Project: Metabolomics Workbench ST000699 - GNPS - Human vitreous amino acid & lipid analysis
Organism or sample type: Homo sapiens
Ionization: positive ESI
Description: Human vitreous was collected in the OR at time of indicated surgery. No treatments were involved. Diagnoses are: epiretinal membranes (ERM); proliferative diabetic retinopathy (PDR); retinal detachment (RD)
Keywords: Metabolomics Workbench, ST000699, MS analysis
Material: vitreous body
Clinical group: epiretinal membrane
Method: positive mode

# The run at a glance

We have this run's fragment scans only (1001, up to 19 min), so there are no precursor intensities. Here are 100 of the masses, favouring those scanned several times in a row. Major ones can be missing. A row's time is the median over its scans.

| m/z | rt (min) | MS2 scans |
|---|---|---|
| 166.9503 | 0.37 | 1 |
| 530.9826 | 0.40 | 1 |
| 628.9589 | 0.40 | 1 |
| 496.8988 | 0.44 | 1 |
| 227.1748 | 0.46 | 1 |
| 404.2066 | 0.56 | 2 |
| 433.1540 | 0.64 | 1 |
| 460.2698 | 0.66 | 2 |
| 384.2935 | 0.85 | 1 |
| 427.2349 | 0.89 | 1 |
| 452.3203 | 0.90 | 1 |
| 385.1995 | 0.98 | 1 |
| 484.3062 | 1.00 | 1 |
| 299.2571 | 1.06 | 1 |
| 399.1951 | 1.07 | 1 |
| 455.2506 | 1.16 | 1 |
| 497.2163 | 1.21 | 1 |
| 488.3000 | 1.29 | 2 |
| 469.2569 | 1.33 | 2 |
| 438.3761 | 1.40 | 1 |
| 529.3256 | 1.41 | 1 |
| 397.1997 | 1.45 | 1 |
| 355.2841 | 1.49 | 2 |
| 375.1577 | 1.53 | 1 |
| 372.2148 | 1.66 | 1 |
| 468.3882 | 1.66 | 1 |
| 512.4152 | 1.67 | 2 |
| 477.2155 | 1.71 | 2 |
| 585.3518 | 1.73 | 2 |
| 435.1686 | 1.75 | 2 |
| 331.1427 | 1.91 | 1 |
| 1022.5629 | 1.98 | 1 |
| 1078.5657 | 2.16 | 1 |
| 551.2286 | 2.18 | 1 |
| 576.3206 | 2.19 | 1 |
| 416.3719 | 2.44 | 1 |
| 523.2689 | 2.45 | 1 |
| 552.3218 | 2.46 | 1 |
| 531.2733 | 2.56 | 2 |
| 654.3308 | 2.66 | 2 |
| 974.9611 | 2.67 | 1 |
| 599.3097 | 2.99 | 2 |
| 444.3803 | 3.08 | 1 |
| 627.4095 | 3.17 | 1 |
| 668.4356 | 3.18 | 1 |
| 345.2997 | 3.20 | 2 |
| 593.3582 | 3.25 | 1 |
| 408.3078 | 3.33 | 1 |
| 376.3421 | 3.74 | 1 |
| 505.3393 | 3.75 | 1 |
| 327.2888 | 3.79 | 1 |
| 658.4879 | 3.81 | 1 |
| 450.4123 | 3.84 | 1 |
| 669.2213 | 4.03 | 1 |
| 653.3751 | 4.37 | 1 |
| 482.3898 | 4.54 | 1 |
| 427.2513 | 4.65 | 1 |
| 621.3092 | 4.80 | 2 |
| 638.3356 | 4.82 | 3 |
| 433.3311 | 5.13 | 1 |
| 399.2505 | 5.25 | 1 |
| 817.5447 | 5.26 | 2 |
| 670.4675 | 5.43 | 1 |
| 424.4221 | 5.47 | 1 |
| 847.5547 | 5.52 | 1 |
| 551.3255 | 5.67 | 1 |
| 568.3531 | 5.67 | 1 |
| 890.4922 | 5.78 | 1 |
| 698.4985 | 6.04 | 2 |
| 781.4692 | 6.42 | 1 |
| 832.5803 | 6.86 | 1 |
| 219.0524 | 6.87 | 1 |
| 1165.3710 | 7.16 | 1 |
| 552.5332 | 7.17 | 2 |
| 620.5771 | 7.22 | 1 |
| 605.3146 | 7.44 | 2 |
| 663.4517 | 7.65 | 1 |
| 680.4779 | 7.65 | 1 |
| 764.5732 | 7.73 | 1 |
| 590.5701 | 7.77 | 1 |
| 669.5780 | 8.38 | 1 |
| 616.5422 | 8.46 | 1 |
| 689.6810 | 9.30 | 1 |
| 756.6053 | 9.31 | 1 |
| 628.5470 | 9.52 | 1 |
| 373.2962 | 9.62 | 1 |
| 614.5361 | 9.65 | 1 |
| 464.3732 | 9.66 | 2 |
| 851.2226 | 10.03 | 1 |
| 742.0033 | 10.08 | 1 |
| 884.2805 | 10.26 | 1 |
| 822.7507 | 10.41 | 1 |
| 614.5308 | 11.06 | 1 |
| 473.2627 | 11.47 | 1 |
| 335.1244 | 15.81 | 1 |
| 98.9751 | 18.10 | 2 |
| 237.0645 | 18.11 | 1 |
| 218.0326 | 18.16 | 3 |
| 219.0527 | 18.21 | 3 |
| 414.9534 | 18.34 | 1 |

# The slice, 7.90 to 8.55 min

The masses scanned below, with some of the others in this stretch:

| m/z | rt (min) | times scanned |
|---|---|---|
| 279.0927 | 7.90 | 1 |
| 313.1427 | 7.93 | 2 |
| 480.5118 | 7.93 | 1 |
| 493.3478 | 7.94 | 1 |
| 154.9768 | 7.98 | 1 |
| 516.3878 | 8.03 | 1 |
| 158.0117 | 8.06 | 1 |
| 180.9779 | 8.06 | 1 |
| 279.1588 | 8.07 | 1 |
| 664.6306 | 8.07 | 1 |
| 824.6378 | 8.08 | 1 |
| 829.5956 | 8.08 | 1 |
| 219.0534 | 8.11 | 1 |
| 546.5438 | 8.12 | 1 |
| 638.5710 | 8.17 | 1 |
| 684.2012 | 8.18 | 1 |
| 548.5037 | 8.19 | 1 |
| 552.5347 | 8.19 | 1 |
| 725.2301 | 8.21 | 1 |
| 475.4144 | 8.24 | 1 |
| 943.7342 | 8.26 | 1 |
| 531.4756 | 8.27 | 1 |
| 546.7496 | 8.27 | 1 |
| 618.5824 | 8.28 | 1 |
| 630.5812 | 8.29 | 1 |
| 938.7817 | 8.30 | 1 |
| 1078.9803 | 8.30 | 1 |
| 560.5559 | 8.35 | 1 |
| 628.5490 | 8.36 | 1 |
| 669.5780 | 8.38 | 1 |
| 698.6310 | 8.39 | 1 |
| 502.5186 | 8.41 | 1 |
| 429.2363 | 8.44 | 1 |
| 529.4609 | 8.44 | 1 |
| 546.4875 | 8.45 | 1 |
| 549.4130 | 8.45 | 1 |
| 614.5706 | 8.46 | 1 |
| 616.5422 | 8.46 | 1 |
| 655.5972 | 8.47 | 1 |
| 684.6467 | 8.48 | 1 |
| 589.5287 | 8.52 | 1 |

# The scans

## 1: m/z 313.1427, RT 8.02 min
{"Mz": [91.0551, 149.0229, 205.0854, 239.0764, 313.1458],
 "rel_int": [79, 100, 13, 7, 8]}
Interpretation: Likely Benzyl butyl phthalate, CCCCOC(=O)c1ccccc1C(=O)OCc1ccccc1 or a close isomer (C19H20O4, [M+H]+). (p = 0.81). Class: Benzene and substituted derivatives.
Possible structures for C19H20O4 [M+H]+ (probability):
  45% Benzyl butyl phthalate, CCCCOC(=O)c1ccccc1C(=O)OCc1ccccc1
  55% something else

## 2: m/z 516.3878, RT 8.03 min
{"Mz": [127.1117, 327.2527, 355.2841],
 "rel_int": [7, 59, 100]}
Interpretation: Formula candidates: C28H54NO7+, score 0.46. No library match.

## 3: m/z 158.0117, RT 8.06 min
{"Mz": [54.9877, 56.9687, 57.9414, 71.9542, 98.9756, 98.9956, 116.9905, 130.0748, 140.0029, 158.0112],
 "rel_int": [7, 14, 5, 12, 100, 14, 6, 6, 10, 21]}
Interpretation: Likely inorganic or metal-containing ion. (p = 0.80)

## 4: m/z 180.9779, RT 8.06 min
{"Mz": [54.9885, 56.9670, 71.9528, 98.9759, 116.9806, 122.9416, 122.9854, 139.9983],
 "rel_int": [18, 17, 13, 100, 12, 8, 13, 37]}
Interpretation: Likely inorganic or metal-containing ion. (p = 0.80)

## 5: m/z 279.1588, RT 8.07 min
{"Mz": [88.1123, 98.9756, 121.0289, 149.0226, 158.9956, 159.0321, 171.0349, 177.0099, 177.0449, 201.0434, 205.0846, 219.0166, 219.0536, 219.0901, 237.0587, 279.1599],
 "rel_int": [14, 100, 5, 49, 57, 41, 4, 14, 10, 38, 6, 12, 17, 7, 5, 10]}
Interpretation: Probably not a sample metabolite as such: calcium adduct ion, CaC10H27N2O4+. (p = 0.73)

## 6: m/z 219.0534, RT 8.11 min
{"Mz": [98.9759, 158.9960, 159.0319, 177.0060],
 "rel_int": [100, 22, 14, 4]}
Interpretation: Likely metal adduct ion. (p = 0.60)

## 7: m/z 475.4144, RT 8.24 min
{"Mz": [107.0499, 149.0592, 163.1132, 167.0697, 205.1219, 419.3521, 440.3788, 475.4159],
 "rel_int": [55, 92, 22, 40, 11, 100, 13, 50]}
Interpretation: Precursor loses C4H8 to 419.3521. Tentatively octadecyl 3-(3-tert-butyl-4-hydroxyphenyl)propanoate, CCCCCCCCCCCCCCCCCCOC(=O)CCc1ccc(O)c(C(C)(C)C)c1 or a related isomer (C31H54O3, [M+H]+). (p = 0.58) Class: Fatty Acyls.

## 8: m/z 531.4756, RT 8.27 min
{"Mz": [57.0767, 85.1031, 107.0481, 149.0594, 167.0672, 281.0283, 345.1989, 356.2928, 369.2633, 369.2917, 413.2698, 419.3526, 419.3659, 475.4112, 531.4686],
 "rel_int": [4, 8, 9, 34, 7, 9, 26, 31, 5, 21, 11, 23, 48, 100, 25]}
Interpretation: Tentatively Irganox 1076, CCCCCCCCCCCCCCCCCCOC(=O)CCc1cc(C(C)(C)C)c(O)c(C(C)(C)C)c1 or a related isomer (C35H62O3, [M+H]+). (p = 0.66). Class: Fatty Acyls. This scan alone may not settle the call.
Possible structures for C35H62O3 [M+H]+ (probability):
  38% Irganox 1076, CCCCCCCCCCCCCCCCCCOC(=O)CCc1cc(C(C)(C)C)c(O)c(C(C)(C)C)c1
  5% octadecyl 3-(2,3-ditert-butyl-4-hydroxyphenyl)propanoate, CCCCCCCCCCCCCCCCCCOC(=O)CCc1ccc(O)c(C(C)(C)C)c1C(C)(C)C
  4% octadecyl 3-(2,6-ditert-butyl-4-hydroxyphenyl)propanoate, CCCCCCCCCCCCCCCCCCOC(=O)CCc1c(C(C)(C)C)cc(O)cc1C(C)(C)C
  3% CCCCCCCCCCCCCCCC(CC)OC(=O)CCc1cc(C(C)(C)C)c(O)c(C(C)(C)C)c1
  3% CC(C)CCCCCCCCCCCCCCCOC(=O)CCc1cc(C(C)(C)C)c(O)c(C(C)(C)C)c1
  47% something else

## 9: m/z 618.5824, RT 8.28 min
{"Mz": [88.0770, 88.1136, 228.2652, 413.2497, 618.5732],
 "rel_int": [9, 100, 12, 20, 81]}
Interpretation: Fragments with one fitting formula: 88.1136 C5H14N+, 88.0770 C4H10NO+. Formula candidates: C40H76NO3+, score 0.35. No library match.

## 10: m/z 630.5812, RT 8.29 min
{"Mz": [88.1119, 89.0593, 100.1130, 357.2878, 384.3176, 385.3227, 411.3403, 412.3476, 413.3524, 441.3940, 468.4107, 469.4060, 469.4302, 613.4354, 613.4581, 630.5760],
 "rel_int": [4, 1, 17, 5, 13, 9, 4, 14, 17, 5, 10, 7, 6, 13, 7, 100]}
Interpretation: Composition C39H77NNaO3+; not identified further. This ion alone may not settle the call.

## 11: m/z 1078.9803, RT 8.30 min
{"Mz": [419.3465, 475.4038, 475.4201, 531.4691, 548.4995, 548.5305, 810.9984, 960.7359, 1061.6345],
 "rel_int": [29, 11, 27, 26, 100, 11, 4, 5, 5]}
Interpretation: Ion formula probably C70H128NO6+. This ion alone may not settle the call.

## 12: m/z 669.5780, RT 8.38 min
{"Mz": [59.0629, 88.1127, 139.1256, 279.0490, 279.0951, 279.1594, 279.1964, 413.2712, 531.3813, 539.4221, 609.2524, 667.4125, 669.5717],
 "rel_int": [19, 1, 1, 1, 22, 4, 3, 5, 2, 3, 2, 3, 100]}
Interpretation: Composition C39H77N2O6+; not identified further. This ion alone may not settle the call.

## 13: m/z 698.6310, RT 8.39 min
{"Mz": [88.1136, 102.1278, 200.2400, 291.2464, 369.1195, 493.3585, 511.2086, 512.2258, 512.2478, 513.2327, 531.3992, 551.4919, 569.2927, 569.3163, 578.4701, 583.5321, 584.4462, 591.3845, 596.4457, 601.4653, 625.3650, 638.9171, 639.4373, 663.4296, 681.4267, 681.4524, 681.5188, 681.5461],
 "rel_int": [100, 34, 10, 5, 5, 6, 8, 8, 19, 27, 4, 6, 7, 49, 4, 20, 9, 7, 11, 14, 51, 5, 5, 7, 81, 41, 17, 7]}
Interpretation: Fragments with one fitting formula: 102.1278 C6H16N+, 88.1136 C5H14N+. Formula: undetermined. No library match.

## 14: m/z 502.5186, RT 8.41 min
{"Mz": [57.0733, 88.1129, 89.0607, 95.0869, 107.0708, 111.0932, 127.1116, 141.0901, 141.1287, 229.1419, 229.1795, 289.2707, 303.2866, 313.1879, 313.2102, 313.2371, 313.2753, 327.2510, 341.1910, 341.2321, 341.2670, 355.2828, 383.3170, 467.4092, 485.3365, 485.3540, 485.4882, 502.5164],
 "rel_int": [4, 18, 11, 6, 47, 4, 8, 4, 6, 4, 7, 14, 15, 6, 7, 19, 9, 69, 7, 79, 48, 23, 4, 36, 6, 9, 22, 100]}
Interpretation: Fragment formulas: 141.1287 C9H17O+, 127.1116 C8H15O+, 107.0708 C4H11O3+, 95.0869 C7H11+. Ion formula probably C31H68NO3+.

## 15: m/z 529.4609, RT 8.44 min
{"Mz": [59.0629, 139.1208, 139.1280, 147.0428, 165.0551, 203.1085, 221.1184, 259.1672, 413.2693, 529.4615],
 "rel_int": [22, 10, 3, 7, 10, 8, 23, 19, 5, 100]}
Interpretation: Composition C35H61O3+; not identified further. This scan alone may not settle the call.

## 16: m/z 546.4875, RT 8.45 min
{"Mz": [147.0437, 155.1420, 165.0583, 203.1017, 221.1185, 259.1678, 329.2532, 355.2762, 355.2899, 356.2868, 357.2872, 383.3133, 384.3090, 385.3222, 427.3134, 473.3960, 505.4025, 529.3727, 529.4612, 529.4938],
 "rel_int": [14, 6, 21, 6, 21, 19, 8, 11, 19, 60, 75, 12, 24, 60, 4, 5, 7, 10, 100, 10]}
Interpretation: Precursor loses NH3 to 529.4612. Composition C35H64NO3+; not identified further. This ion alone may not settle the call.

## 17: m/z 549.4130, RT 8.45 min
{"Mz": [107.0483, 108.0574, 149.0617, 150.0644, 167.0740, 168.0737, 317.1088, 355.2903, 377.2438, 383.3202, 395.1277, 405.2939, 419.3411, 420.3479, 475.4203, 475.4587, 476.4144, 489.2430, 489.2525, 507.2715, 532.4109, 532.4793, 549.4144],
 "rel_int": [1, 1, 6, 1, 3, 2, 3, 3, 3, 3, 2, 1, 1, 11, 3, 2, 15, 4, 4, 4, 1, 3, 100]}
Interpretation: Composition C31H58NaO6+; not identified further. This ion alone may not settle the call.

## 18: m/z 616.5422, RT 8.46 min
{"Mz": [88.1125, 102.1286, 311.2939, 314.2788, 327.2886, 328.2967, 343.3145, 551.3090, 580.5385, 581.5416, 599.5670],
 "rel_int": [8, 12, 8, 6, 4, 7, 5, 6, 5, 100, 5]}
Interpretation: Fragments with one fitting formula: 102.1286 C6H16N+, 88.1125 C5H14N+. Formula candidates: C36H75NO4P+, score 0.11. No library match.

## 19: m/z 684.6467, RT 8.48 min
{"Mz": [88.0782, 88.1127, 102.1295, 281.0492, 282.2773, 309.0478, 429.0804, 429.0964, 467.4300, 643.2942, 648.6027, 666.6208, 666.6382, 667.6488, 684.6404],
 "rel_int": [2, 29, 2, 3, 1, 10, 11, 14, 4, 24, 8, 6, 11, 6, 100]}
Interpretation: Precursor loses H2O to 666.6382. Fragments with one fitting formula: 88.1127 C5H14N+. Formula: undetermined. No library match.

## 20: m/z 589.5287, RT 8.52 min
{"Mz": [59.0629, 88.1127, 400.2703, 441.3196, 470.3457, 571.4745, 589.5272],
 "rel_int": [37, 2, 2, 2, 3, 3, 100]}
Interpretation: Ion formula probably C37H69N2O3+. This ion alone may not settle the call.

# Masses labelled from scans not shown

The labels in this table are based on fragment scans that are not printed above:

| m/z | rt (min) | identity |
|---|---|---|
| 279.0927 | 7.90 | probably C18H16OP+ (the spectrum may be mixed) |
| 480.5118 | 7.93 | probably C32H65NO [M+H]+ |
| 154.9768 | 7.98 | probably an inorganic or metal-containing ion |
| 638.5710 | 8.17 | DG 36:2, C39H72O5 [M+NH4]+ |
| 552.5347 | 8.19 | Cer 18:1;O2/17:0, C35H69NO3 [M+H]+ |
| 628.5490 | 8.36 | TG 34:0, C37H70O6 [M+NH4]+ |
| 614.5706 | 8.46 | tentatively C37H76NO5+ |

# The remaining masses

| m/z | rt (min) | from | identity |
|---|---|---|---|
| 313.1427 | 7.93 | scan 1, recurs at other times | likely Benzyl butyl phthalate or an isomer, C19H20O4 [M+H]+, usually a lab contaminant (perhaps background, or a peak's tail) |
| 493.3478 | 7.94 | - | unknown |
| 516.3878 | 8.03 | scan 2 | unknown |
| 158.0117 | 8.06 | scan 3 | probably an inorganic or metal-containing ion |
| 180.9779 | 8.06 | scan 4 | probably an inorganic or metal-containing ion |
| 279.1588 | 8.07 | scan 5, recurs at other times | probably a calcium adduct ion (perhaps background, or a peak's tail) |
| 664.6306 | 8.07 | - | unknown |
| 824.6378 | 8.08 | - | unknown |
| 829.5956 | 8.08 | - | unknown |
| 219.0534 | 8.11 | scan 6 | probably a metal adduct ion |
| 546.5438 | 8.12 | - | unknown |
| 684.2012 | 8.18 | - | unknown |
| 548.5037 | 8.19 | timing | probably [M+NH4]+ of the molecule that gives 531.4756 (tentatively Irganox 1076 or an isomer), usually a lab contaminant |
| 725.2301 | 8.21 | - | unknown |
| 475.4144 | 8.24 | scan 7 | tentatively octadecyl 3-(3-tert-butyl-4-hydroxyphenyl)propanoate or an isomer, C31H54O3 [M+H]+, usually a lab contaminant |
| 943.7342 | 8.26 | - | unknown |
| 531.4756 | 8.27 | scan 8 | tentatively Irganox 1076 or an isomer, C35H62O3 [M+H]+, usually a lab contaminant |
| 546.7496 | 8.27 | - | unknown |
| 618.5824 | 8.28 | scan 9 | unknown |
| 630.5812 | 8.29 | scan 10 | probably C39H77NNaO3+ |
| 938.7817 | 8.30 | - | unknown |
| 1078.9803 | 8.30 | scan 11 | tentatively C70H128NO6+ |
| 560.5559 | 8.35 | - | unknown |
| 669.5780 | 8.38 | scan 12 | probably C39H77N2O6+ |
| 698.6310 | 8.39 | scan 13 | unknown |
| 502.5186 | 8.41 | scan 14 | tentatively C31H68NO3+ |
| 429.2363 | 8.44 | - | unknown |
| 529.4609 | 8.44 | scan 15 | probably C35H61O3+ |
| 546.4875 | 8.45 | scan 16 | probably C35H64NO3+ |
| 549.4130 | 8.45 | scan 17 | probably C31H58NaO6+ |
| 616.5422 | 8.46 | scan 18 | unknown |
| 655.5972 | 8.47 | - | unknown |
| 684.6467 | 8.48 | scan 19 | unknown |
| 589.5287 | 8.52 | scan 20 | tentatively C37H69N2O3+ |

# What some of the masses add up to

- At 8.27 min, 2 masses probably come from one molecule, tentatively Irganox 1076 or an isomer (C35H62O3), usually a lab contaminant: 531.4756 [M+H]+ and 548.5037 [M+NH4]+.